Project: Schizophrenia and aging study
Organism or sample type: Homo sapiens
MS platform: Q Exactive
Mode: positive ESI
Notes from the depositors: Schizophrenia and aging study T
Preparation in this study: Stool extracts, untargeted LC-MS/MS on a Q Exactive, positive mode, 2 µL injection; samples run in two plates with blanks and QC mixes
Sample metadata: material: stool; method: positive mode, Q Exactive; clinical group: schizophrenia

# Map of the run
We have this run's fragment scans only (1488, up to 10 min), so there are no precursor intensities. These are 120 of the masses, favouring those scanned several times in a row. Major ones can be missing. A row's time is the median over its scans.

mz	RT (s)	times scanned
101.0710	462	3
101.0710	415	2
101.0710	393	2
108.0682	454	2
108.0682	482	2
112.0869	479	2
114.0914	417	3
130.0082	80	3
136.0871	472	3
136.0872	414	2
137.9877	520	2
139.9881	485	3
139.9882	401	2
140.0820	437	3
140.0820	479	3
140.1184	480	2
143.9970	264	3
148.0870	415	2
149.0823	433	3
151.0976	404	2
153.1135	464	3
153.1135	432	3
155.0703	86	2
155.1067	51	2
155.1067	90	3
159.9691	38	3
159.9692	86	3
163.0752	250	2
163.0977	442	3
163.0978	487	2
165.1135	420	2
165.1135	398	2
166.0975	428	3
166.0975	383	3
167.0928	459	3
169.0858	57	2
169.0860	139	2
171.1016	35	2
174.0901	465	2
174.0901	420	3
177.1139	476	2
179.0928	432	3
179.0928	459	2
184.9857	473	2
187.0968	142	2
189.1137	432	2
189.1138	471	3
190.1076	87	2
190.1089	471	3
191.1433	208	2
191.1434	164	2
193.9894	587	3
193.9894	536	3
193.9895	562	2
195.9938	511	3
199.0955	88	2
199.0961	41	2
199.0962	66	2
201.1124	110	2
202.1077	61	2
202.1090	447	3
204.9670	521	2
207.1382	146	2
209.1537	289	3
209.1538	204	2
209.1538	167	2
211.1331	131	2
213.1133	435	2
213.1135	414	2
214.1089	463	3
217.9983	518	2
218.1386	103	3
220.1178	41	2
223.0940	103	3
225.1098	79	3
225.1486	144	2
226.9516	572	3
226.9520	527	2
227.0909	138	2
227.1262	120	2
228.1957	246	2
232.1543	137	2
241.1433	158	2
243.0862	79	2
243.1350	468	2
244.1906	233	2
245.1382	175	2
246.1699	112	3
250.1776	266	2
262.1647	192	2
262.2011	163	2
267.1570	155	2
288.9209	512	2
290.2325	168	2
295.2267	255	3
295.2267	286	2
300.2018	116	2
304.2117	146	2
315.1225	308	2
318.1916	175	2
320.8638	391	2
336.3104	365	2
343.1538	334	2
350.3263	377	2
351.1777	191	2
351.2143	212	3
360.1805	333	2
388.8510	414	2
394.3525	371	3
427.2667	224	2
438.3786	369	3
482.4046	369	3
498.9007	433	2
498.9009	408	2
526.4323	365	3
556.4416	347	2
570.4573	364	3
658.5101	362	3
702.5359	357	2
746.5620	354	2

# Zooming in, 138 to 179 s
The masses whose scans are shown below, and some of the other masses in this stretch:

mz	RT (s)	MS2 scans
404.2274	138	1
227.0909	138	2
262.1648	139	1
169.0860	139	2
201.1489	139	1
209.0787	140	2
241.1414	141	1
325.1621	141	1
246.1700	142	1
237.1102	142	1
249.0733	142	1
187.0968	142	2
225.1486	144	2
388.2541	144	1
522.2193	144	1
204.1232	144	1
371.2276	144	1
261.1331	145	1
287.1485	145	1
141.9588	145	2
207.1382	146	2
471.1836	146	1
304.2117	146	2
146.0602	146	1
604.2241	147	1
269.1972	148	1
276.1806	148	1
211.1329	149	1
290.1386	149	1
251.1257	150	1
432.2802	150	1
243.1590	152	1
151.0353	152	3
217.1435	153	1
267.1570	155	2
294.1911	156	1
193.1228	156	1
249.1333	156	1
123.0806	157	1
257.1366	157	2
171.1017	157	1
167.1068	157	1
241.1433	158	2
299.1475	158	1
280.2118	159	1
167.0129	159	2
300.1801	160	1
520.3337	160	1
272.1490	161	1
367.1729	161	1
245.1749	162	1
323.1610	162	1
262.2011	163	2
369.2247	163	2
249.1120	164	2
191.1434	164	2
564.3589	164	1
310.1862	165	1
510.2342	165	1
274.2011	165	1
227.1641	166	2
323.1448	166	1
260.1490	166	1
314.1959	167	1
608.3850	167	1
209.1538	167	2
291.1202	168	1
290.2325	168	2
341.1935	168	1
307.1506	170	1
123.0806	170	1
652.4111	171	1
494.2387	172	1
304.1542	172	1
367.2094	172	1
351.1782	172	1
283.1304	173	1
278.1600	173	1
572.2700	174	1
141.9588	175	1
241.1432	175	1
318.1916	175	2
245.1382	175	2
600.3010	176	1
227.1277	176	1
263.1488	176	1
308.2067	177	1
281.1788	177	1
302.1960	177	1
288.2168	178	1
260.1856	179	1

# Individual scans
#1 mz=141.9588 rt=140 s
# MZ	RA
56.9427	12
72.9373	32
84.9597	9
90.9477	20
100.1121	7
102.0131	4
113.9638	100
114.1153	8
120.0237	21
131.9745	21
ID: Likely inorganic or metal-containing ion. Estimated probability 0.80.

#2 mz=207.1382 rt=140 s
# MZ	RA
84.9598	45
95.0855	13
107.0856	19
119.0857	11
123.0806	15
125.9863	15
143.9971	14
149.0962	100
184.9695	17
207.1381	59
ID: Composition C13H19O2+; not identified further. Estimated probability 1.00.
Peak formulas, by exact mass: m/z 95.0855 C7H11+; m/z 107.0856 C8H11+; m/z 119.0857 C9H11+ (loss of C4H8O2); m/z 123.0806 C8H11O+ (loss of C5H8O); m/z 149.0962 C10H13O+ (loss of C3H6O); m/z 207.1381 precursor

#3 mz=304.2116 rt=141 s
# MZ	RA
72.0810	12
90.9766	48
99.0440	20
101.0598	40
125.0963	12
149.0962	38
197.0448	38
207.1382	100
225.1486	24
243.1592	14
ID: Likely formula C15H26O5 ([M+NH4]+, ion C15H30NO5+). This scan alone may not settle the call. Estimated probability 0.79.
Peak formulas, by exact mass: m/z 99.0440 C5H7O2+; m/z 101.0598 C5H9O2+; m/z 125.0963 C8H13O+; m/z 149.0962 C10H13O+; m/z 207.1382 C13H19O2+; m/z 225.1486 C13H21O3+; m/z 243.1592 C13H23O4+ (loss of C2H7NO)

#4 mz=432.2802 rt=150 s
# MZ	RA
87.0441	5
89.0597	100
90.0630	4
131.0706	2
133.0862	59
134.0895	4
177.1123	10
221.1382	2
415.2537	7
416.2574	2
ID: Likely Nonaethylene glycol, OCCOCCOCCOCCOCCOCCOCCOCCOCCO (C18H38O10, [M+NH4]+). Estimated probability 0.88. Class: Organooxygen compounds.
Peak formulas, by exact mass: m/z 87.0441 C4H7O2+; m/z 89.0597 C4H9O2+ from *CCOCCO; m/z 133.0862 C6H13O3+ from *CCOCCOCCO; m/z 177.1123 C8H17O4+ from *CCOCCOCCOCCO; m/z 415.2537 C18H39O10+ (loss of NH3)
Possible structures for C18H38O10 [M+NH4]+ (probability): Nonaethylene glycol, OCCOCCOCCOCCOCCOCCOCCOCCOCCO: 0.88; something else: 0.12

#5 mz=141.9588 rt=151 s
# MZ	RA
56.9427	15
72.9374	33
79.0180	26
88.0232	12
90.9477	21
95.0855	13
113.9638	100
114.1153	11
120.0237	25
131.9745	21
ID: Probably not a sample metabolite as such: iron adduct ion, FeC3H4NO2+. Estimated probability 0.97.

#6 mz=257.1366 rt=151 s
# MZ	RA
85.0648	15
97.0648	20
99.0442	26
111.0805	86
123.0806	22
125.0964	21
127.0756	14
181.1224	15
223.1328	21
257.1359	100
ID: Ion formula probably C11H22NaO5+. Another ion of the same compound would help confirm this. Estimated probability 0.85.
Peak formulas, by exact mass: m/z 85.0648 C5H9O+; m/z 97.0648 C6H9O+; m/z 99.0442 C5H7O2+; m/z 111.0805 C7H11O+; m/z 123.0806 C8H11O+; m/z 125.0964 C8H13O+; m/z 127.0756 C7H11O2+; m/z 181.1224 C11H17O2+; m/z 257.1359 precursor

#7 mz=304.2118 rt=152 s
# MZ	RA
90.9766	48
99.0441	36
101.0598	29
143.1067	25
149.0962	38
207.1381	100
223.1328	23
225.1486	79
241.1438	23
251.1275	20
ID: Likely formula C15H26O5 ([M+NH4]+, ion C15H30NO5+). This scan alone may not settle the call. Estimated probability 0.76.
Peak formulas, by exact mass: m/z 99.0441 C5H7O2+; m/z 101.0598 C5H9O2+; m/z 143.1067 C8H15O2+; m/z 149.0962 C10H13O+; m/z 207.1381 C13H19O2+; m/z 223.1328 C13H19O3+; m/z 225.1486 C13H21O3+; m/z 241.1438 C13H21O4+

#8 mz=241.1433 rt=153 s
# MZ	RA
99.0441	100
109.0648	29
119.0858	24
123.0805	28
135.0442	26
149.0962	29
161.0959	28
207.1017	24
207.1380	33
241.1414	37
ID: Composition C13H21O4+; not identified further. Estimated probability 0.98.
Peak formulas, by exact mass: m/z 99.0441 C5H7O2+; m/z 109.0648 C7H9O+; m/z 119.0858 C9H11+; m/z 123.0805 C8H11O+; m/z 149.0962 C10H13O+ (loss of C3H8O3); m/z 161.0959 C11H13O+; m/z 207.1017 C12H15O3+; m/z 241.1414 precursor

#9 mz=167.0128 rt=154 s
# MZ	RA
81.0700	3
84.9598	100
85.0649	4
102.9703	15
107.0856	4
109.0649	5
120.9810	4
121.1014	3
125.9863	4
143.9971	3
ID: Likely inorganic or metal-containing ion. Estimated probability 0.80.

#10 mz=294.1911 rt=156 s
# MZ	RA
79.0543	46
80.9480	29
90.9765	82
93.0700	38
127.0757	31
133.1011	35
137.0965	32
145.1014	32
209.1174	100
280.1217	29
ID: Ion formula probably C13H28NO6+. Estimated probability 0.58.
Peak formulas, by exact mass: m/z 79.0543 C6H7+; m/z 93.0700 C7H9+; m/z 127.0757 C7H11O2+; m/z 133.1011 C10H13+; m/z 137.0965 C9H13O+; m/z 145.1014 C11H13+; m/z 209.1174 C12H17O3+

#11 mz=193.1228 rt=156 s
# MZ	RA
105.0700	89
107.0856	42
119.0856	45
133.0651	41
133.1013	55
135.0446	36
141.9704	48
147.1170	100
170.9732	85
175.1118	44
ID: Likely formula C12H16O2 ([M+H]+, ion C12H17O2+). Estimated probability 0.86.
Peak formulas, by exact mass: m/z 105.0700 C8H9+ (loss of C4H8O2); m/z 107.0856 C8H11+ (loss of C4H6O2); m/z 119.0856 C9H11+ (loss of C3H6O2); m/z 133.0651 C9H9O+ (loss of C3H8O); m/z 133.1013 C10H13+ (loss of C2H4O2); m/z 135.0446 C8H7O2+ (loss of C4H10); m/z 147.1170 C11H15+ (loss of CH2O2); m/z 175.1118 C12H15O+ (loss of H2O)

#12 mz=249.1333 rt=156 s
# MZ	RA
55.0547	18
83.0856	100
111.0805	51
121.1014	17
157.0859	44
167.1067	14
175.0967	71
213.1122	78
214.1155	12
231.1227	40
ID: Tentatively the lipid MG 8:1;O2 (C11H20O6, [M+H]+). Estimated probability 0.57.
Peak formulas, by exact mass: m/z 55.0547 C4H7+; m/z 83.0856 C6H11+; m/z 111.0805 C7H11O+; m/z 121.1014 C9H13+; m/z 157.0859 C8H13O3+ (loss of C3H8O3); m/z 167.1067 C10H15O2+; m/z 175.0967 C8H15O4+ (loss of C3H6O2); m/z 213.1122 C11H17O4+ (loss of 2 H2O); m/z 231.1227 C11H19O5+ (loss of H2O)

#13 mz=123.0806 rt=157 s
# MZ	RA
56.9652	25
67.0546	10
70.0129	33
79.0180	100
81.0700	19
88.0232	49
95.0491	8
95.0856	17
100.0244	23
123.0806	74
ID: Likely formula C8H10O ([M+H]+, ion C8H11O+). Estimated probability 0.98.
Peak formulas, by exact mass: m/z 67.0546 C5H7+ (loss of C3H4O); m/z 79.0180 C5H3O+ (loss of C3H8); m/z 81.0700 C6H9+ (loss of C2H2O); m/z 95.0491 C6H7O+ (loss of C2H4); m/z 95.0856 C7H11+ (loss of CO); m/z 123.0806 precursor

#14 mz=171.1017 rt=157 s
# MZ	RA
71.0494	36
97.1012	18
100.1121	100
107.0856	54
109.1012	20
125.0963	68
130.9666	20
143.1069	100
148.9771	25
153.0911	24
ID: Likely formula C9H14O3 ([M+H]+, ion C9H15O3+). Estimated probability 0.94.
Peak formulas, by exact mass: m/z 71.0494 C4H7O+; m/z 97.1012 C7H13+ (loss of C2H2O3); m/z 107.0856 C8H11+ (loss of CH2O2 + H2O); m/z 109.1012 C8H13+ (loss of CH2O3); m/z 125.0963 C8H13O+ (loss of CH2O2); m/z 143.1069 C8H15O2+ (loss of CO); m/z 153.0911 C9H13O2+ (loss of H2O)

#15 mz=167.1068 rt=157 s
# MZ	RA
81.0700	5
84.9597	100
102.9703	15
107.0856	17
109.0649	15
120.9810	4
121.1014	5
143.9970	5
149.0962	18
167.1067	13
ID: Likely formula C10H14O2 ([M+H]+, ion C10H15O2+). Much of the strong signal is not assigned to this ion.

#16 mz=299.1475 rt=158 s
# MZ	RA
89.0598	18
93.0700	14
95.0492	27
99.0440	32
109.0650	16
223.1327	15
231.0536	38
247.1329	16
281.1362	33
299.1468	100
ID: Mass differences fit H2O to 281.1362. Low-mass fragments fit 109.0650 C7H9O+, 99.0440 C5H7O2+, 95.0492 C6H7O+, 93.0700 C7H9+, 89.0598 C4H9O2+.

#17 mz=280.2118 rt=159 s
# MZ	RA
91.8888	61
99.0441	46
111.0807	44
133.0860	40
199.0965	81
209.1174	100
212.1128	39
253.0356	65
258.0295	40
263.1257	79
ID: Composition C13H30NO5+; not identified further. Another ion of the same compound would help confirm this. Much of the strong signal is not assigned to this ion.

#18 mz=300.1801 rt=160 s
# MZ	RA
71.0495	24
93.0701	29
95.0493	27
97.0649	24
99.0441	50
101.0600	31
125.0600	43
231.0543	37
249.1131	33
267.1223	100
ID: Ion formula probably C15H26NO5+. This scan alone may not settle the call. Estimated probability 0.86.
Peak formulas, by exact mass: m/z 71.0495 C4H7O+; m/z 93.0701 C7H9+; m/z 95.0493 C6H7O+; m/z 97.0649 C6H9O+; m/z 99.0441 C5H7O2+; m/z 101.0600 C5H9O2+; m/z 125.0600 C7H9O2+

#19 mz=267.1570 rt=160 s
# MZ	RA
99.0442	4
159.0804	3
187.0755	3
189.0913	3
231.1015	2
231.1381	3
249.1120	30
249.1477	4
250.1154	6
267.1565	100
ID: Ion formula probably C13H24NaO4+. This scan alone may not settle the call.

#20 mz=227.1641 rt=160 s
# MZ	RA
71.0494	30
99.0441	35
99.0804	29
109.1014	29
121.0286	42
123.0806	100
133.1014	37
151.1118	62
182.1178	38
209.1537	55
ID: Composition C13H23O3+; not identified further. Estimated probability 1.00.
Peak formulas, by exact mass: m/z 71.0494 C4H7O+; m/z 99.0441 C5H7O2+; m/z 99.0804 C6H11O+; m/z 109.1014 C8H13+; m/z 123.0806 C8H11O+; m/z 133.1014 C10H13+; m/z 151.1118 C10H15O+ (loss of C3H8O2); m/z 209.1537 C13H21O2+ (loss of H2O)

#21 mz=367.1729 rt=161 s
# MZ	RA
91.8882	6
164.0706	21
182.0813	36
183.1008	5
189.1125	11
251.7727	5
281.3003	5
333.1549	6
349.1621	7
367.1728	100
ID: Mass differences fit H2O to 349.1621.

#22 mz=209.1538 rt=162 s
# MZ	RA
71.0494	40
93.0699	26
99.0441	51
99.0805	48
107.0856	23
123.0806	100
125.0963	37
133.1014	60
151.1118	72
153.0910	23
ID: Composition C13H21O2+; not identified further. Estimated probability 1.00.
Peak formulas, by exact mass: m/z 71.0494 C4H7O+; m/z 93.0699 C7H9+; m/z 99.0441 C5H7O2+; m/z 99.0805 C6H11O+; m/z 107.0856 C8H11+; m/z 123.0806 C8H11O+ (loss of C5H10O); m/z 125.0963 C8H13O+ (loss of C5H8O); m/z 133.1014 C10H13+ (loss of C3H8O2); m/z 151.1118 C10H15O+ (loss of C3H6O); m/z 153.0910 C9H13O2+ (loss of C4H8)

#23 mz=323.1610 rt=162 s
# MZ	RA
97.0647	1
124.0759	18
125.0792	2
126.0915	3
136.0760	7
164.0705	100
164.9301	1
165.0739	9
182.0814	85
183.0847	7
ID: Ion formula probably C16H23N2O5+. Estimated probability 0.51.
Peak formulas, by exact mass: m/z 124.0759 C7H10NO+; m/z 136.0760 C8H10NO+; m/z 164.0705 C9H10NO2+; m/z 182.0814 C9H12NO3+

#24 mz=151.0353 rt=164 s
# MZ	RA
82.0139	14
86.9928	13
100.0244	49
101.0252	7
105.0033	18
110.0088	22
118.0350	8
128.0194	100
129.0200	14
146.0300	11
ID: Probably not a sample metabolite as such: magnesium adduct ion, MgC5H7N2O2+. Estimated probability 0.79.

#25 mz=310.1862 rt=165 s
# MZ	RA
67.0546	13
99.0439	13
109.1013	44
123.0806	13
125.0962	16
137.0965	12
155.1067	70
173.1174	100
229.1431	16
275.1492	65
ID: Tentatively the lipid MG 10:1;O3 (C13H24O7, [M+NH4]+). Estimated probability 0.50.
Peak formulas, by exact mass: m/z 67.0546 C5H7+; m/z 99.0439 C5H7O2+; m/z 109.1013 C8H13+; m/z 123.0806 C8H11O+; m/z 125.0962 C8H13O+; m/z 137.0965 C9H13O+; m/z 155.1067 C9H15O2+; m/z 173.1174 C9H17O3+; m/z 229.1431 C12H21O4+; m/z 275.1492 C13H23O6+ (loss of H2O + NH3)

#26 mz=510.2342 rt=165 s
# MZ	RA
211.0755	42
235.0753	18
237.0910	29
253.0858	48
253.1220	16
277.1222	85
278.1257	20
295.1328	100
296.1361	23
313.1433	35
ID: Likely formula C25H32O10 ([M+NH4]+, ion C25H36NO10+). Estimated probability 0.99.
Peak formulas, by exact mass: m/z 211.0755 C14H11O2+; m/z 235.0753 C16H11O2+; m/z 237.0910 C16H13O2+; m/z 253.0858 C16H13O3+; m/z 253.1220 C17H17O2+; m/z 277.1222 C19H17O2+; m/z 313.1433 C19H21O4+

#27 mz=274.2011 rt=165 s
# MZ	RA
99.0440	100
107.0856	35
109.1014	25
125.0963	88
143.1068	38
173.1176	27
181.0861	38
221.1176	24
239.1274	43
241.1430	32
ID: Likely formula C14H24O4 ([M+NH4]+, ion C14H28NO4+). Estimated probability 0.80.
Peak formulas, by exact mass: m/z 99.0440 C5H7O2+; m/z 107.0856 C8H11+; m/z 109.1014 C8H13+; m/z 125.0963 C8H13O+; m/z 143.1068 C8H15O2+; m/z 173.1176 C9H17O3+

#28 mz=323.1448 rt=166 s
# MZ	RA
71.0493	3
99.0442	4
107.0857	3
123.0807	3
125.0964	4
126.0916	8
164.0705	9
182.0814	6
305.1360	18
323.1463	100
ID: Ion formula probably C12H23N2O8+. Estimated probability 0.81.
Peak formulas, by exact mass: m/z 71.0493 C4H7O+; m/z 99.0442 C5H7O2+; m/z 107.0857 C8H11+; m/z 123.0807 C8H11O+; m/z 125.0964 C8H13O+; m/z 126.0916 C7H12NO+; m/z 164.0705 C9H10NO2+; m/z 182.0814 C9H12NO3+; m/z 323.1463 precursor
Possible structures for C12H22N2O8 [M+H]+ (probability): 2'-deamino-2'-hydroxy-6'-dehydroparomamine, NC1CC(N)C(OC2OC(C=O)C(O)C(O)C2O)C(O)C1O: 0.17; CNCC(=O)NC1C(O)CC(O)(C(=O)O)OC1C(O)C(C)O: 0.07; CC(=O)NC1C(O)CC(CO)(C(=O)O)NC1C(O)C(O)CO: 0.05; something else: 0.71

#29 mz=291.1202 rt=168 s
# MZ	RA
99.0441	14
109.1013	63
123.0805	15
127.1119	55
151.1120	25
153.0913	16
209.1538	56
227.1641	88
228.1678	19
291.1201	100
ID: Likely formula C14H20O5 ([M+Na]+, ion C14H20NaO5+). Estimated probability 0.72.
Peak formulas, by exact mass: m/z 99.0441 C5H7O2+; m/z 109.1013 C8H13+; m/z 123.0805 C8H11O+; m/z 127.1119 C8H15O+; m/z 151.1120 C10H15O+; m/z 153.0913 C9H13O2+; m/z 291.1201 precursor

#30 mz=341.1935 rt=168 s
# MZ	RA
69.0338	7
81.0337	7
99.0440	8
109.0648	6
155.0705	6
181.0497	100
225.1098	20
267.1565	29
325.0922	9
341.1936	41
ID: Low-mass fragments fit 109.0648 C7H9O+, 99.0440 C5H7O2+, 81.0337 C5H5O+, 69.0338 C4H5O+. Tentative formulas, best first: C16H30NaO6+, score 0.09.

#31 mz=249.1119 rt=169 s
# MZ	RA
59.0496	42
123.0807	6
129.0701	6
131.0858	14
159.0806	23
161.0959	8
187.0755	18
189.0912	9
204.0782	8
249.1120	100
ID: Composition C14H17O4+; not identified further. Estimated probability 1.00.
Peak formulas, by exact mass: m/z 59.0496 C3H7O+; m/z 123.0807 C8H11O+; m/z 129.0701 C10H9+; m/z 131.0858 C10H11+; m/z 159.0806 C11H11O+ (loss of C3H6O3); m/z 161.0959 C11H13O+ (loss of C3H4O3); m/z 187.0755 C12H11O2+ (loss of C2H6O2); m/z 189.0912 C12H13O2+ (loss of C2H4O2); m/z 204.0782 C12H12O3+•; m/z 249.1120 precursor

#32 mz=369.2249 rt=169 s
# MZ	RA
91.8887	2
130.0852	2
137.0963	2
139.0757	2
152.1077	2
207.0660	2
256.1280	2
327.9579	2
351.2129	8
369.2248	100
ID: Low-mass fragments fit 139.0757 C8H11O2+, 137.0963 C9H13O+.

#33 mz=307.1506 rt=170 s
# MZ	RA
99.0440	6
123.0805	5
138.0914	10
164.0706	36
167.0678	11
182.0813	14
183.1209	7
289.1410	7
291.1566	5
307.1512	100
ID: Ion formula probably C15H24NaO5+. This scan alone may not settle the call.

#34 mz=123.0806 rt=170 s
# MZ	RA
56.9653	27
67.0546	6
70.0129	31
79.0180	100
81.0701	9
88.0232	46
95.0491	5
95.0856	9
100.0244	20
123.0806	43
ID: Likely formula C8H10O ([M+H]+, ion C8H11O+).

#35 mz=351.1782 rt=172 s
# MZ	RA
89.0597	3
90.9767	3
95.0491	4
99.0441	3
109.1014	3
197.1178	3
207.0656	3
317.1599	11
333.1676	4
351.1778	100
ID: Ion formula probably C17H28NaO6+. Another ion of the same compound would help confirm this. Estimated probability 0.56.
Peak formulas, by exact mass: m/z 89.0597 C4H9O2+; m/z 95.0491 C6H7O+; m/z 99.0441 C5H7O2+; m/z 109.1014 C8H13+; m/z 197.1178 C11H17O3+; m/z 333.1676 C17H26NaO5+ (loss of H2O); m/z 351.1778 precursor

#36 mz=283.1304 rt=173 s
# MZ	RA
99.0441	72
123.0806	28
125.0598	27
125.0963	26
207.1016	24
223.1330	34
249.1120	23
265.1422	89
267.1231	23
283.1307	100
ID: Low-mass fragments fit 125.0963 C8H13O+, 125.0598 C7H9O2+, 123.0806 C8H11O+, 99.0441 C5H7O2+.

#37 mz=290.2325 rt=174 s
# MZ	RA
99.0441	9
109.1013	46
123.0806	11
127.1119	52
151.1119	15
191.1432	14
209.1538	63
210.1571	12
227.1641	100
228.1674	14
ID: Likely formula C15H28O4 ([M+NH4]+, ion C15H32NO4+). Estimated probability 0.85.
Peak formulas, by exact mass: m/z 99.0441 C5H7O2+; m/z 109.1013 C8H13+; m/z 123.0806 C8H11O+; m/z 127.1119 C8H15O+; m/z 151.1119 C10H15O+; m/z 191.1432 C13H19O+; m/z 209.1538 C13H21O2+; m/z 227.1641 C13H23O3+

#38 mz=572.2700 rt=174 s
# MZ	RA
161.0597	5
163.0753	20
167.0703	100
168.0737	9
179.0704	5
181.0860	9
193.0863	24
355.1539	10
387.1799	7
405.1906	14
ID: [M+NH4]+ of C27H38O12; a weak lead is Ssioriside, COc1cc(CC(CO)C(COC2OCC(O)C(O)C2O)Cc2cc(OC)c(O)c(OC)c2)cc(OC)c1O or something close to it. Estimated probability 0.69. Class: Lignan glycosides.
Peak formulas, by exact mass: m/z 161.0597 C10H9O2+; m/z 163.0753 C10H11O2+; m/z 167.0703 C9H11O3+; m/z 179.0704 C10H11O3+; m/z 181.0860 C10H13O3+; m/z 193.0863 C11H13O3+; m/z 405.1906 C22H29O7+

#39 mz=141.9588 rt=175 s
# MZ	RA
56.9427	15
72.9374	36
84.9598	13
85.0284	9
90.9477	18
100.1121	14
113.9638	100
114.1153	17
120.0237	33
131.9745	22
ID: Likely inorganic or metal-containing ion. Estimated probability 0.80.

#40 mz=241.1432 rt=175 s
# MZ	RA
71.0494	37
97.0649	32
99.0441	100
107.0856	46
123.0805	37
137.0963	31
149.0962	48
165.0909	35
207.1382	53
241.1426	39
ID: Composition C13H21O4+; not identified further. Possibly formed in the source. Estimated probability 0.98.
Peak formulas, by exact mass: m/z 71.0494 C4H7O+; m/z 97.0649 C6H9O+; m/z 99.0441 C5H7O2+; m/z 107.0856 C8H11+; m/z 123.0805 C8H11O+; m/z 137.0963 C9H13O+; m/z 149.0962 C10H13O+ (loss of C3H8O3); m/z 165.0909 C10H13O2+ (loss of C3H8O2); m/z 241.1426 precursor

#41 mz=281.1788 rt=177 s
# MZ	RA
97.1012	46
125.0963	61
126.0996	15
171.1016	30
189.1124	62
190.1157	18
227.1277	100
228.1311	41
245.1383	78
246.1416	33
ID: Likely formula C12H22O6 ([M+NH4]+, ion C12H26NO6+). The selected precursor is its M+1 isotope peak. Estimated probability 0.89.

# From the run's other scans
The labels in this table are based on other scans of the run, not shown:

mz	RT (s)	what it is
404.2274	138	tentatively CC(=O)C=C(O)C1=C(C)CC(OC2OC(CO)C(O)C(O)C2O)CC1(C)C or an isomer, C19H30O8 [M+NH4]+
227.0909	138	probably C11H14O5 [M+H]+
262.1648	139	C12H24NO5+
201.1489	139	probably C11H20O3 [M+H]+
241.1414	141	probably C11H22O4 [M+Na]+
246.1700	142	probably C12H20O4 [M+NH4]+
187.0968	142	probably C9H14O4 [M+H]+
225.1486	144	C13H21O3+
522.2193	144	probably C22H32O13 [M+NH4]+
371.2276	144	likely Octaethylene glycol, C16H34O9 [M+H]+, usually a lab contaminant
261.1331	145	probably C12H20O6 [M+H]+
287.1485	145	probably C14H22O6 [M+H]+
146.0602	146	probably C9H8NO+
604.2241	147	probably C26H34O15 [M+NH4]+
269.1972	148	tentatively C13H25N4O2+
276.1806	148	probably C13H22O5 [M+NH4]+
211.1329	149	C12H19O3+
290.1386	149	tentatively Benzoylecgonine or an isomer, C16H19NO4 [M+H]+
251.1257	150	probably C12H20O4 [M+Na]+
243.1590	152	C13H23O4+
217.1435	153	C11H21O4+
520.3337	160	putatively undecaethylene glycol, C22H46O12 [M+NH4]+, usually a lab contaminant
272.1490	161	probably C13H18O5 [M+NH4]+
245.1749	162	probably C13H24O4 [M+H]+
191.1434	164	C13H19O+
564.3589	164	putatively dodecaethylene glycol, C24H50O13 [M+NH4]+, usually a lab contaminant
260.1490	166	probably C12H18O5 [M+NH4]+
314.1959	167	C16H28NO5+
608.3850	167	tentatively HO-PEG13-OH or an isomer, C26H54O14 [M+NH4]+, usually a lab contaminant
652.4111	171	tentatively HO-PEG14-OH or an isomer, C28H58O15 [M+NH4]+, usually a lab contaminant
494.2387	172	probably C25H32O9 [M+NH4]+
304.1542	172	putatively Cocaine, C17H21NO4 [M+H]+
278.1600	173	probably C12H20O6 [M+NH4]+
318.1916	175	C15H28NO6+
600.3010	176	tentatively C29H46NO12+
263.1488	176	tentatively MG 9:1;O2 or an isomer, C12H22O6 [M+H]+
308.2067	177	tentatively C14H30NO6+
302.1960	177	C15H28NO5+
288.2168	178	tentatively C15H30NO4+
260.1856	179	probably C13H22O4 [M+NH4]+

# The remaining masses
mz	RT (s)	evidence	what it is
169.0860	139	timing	probably [M+H-H2O]+ of the molecule that gives 187.0968 (C9H14O4)
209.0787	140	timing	probably [M+Na]+ of the molecule that gives 187.0968 (C9H14O4)
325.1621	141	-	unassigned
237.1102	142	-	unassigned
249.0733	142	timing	probably [M+Na]+ of the molecule that gives 227.0909 (C11H14O5)
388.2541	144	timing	probably [M+NH4]+ of the molecule that gives 371.2276 (likely Octaethylene glycol), usually a lab contaminant
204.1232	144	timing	probably [M+NH4]+ of the molecule that gives 187.0968 (C9H14O4)
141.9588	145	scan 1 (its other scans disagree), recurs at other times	probably an inorganic or metal-containing ion (perhaps background, or a peak's tail)
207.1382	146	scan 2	C13H19O2+
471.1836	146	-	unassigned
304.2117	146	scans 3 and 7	probably C15H26O5 [M+NH4]+
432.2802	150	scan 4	likely Nonaethylene glycol, C18H38O10 [M+NH4]+, usually a lab contaminant
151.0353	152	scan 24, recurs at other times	probably a magnesium adduct ion (perhaps background, or a peak's tail)
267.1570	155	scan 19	tentatively C13H24NaO4+
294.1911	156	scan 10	tentatively C13H28NO6+
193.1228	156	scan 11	probably C12H16O2 [M+H]+
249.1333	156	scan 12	tentatively MG 8:1;O2, C11H20O6 [M+H]+
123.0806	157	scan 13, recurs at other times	probably C8H10O [M+H]+ (perhaps background, or a peak's tail)
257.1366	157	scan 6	tentatively C11H22NaO5+
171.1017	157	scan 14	probably C9H14O3 [M+H]+
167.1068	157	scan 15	probably C10H14O2 [M+H]+ (the spectrum may be mixed)
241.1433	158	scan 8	C13H21O4+
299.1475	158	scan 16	unassigned
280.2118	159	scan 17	probably C13H30NO5+ (the spectrum may be mixed)
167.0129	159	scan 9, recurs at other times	probably an inorganic or metal-containing ion (perhaps background, or a peak's tail)
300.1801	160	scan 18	tentatively C15H26NO5+
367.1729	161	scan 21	unassigned
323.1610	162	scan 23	tentatively C16H23N2O5+
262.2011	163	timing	probably [M+NH4]+ of the molecule that gives 245.1749 (C13H24O4)
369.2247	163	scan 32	unassigned
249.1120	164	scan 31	C14H17O4+
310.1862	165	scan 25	tentatively MG 10:1;O3, C13H24O7 [M+NH4]+
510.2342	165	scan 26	probably C25H32O10 [M+NH4]+
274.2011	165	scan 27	probably C14H24O4 [M+NH4]+
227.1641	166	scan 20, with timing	probably [M+H-H2O]+ of the molecule that gives 245.1749 (C13H24O4)
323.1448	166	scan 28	tentatively C12H23N2O8+
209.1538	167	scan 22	C13H21O2+
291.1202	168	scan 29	probably C14H20O5 [M+Na]+
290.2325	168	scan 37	probably C15H28O4 [M+NH4]+
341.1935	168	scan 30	unassigned
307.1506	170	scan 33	tentatively C15H24NaO5+
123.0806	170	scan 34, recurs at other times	probably C8H10O [M+H]+ (perhaps background, or a peak's tail)
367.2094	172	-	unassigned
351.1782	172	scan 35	tentatively C17H28NaO6+
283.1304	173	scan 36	unassigned
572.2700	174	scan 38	tentatively Ssioriside or an isomer, C27H38O12 [M+NH4]+
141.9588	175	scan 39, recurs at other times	probably an inorganic or metal-containing ion (perhaps background, or a peak's tail)
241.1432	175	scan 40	C13H21O4+
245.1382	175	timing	probably [M+H-H2O]+ of the molecule that gives 263.1488 (tentatively MG 9:1;O2 or an isomer)
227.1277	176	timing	probably [M+H-2H2O]+ of the molecule that gives 263.1488 (tentatively MG 9:1;O2 or an isomer)
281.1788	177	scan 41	perhaps an isotope peak of C12H26NO6+

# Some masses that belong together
- At 138 s, 2 masses probably come from one molecule, C11H14O5: 227.0909 [M+H]+ and 249.0733 [M+Na]+.
- At 142 s, 4 masses probably come from one molecule, C9H14O4: 187.0968 [M+H]+, 209.0787 [M+Na]+, 204.1232 [M+NH4]+ and 169.0860 [M+H-H2O]+.
- At 144 s, 2 masses probably come from one molecule, likely Octaethylene glycol (C16H34O9), usually a lab contaminant: 371.2276 [M+H]+ and 388.2541 [M+NH4]+.
- At 162 s, 3 masses probably come from one molecule, C13H24O4: 245.1749 [M+H]+, 262.2011 [M+NH4]+ and 227.1641 [M+H-H2O]+.
- At 176 s, 3 masses probably come from one molecule, tentatively MG 9:1;O2 or an isomer (C12H22O6): 263.1488 [M+H]+, 245.1382 [M+H-H2O]+ and 227.1277 [M+H-2H2O]+.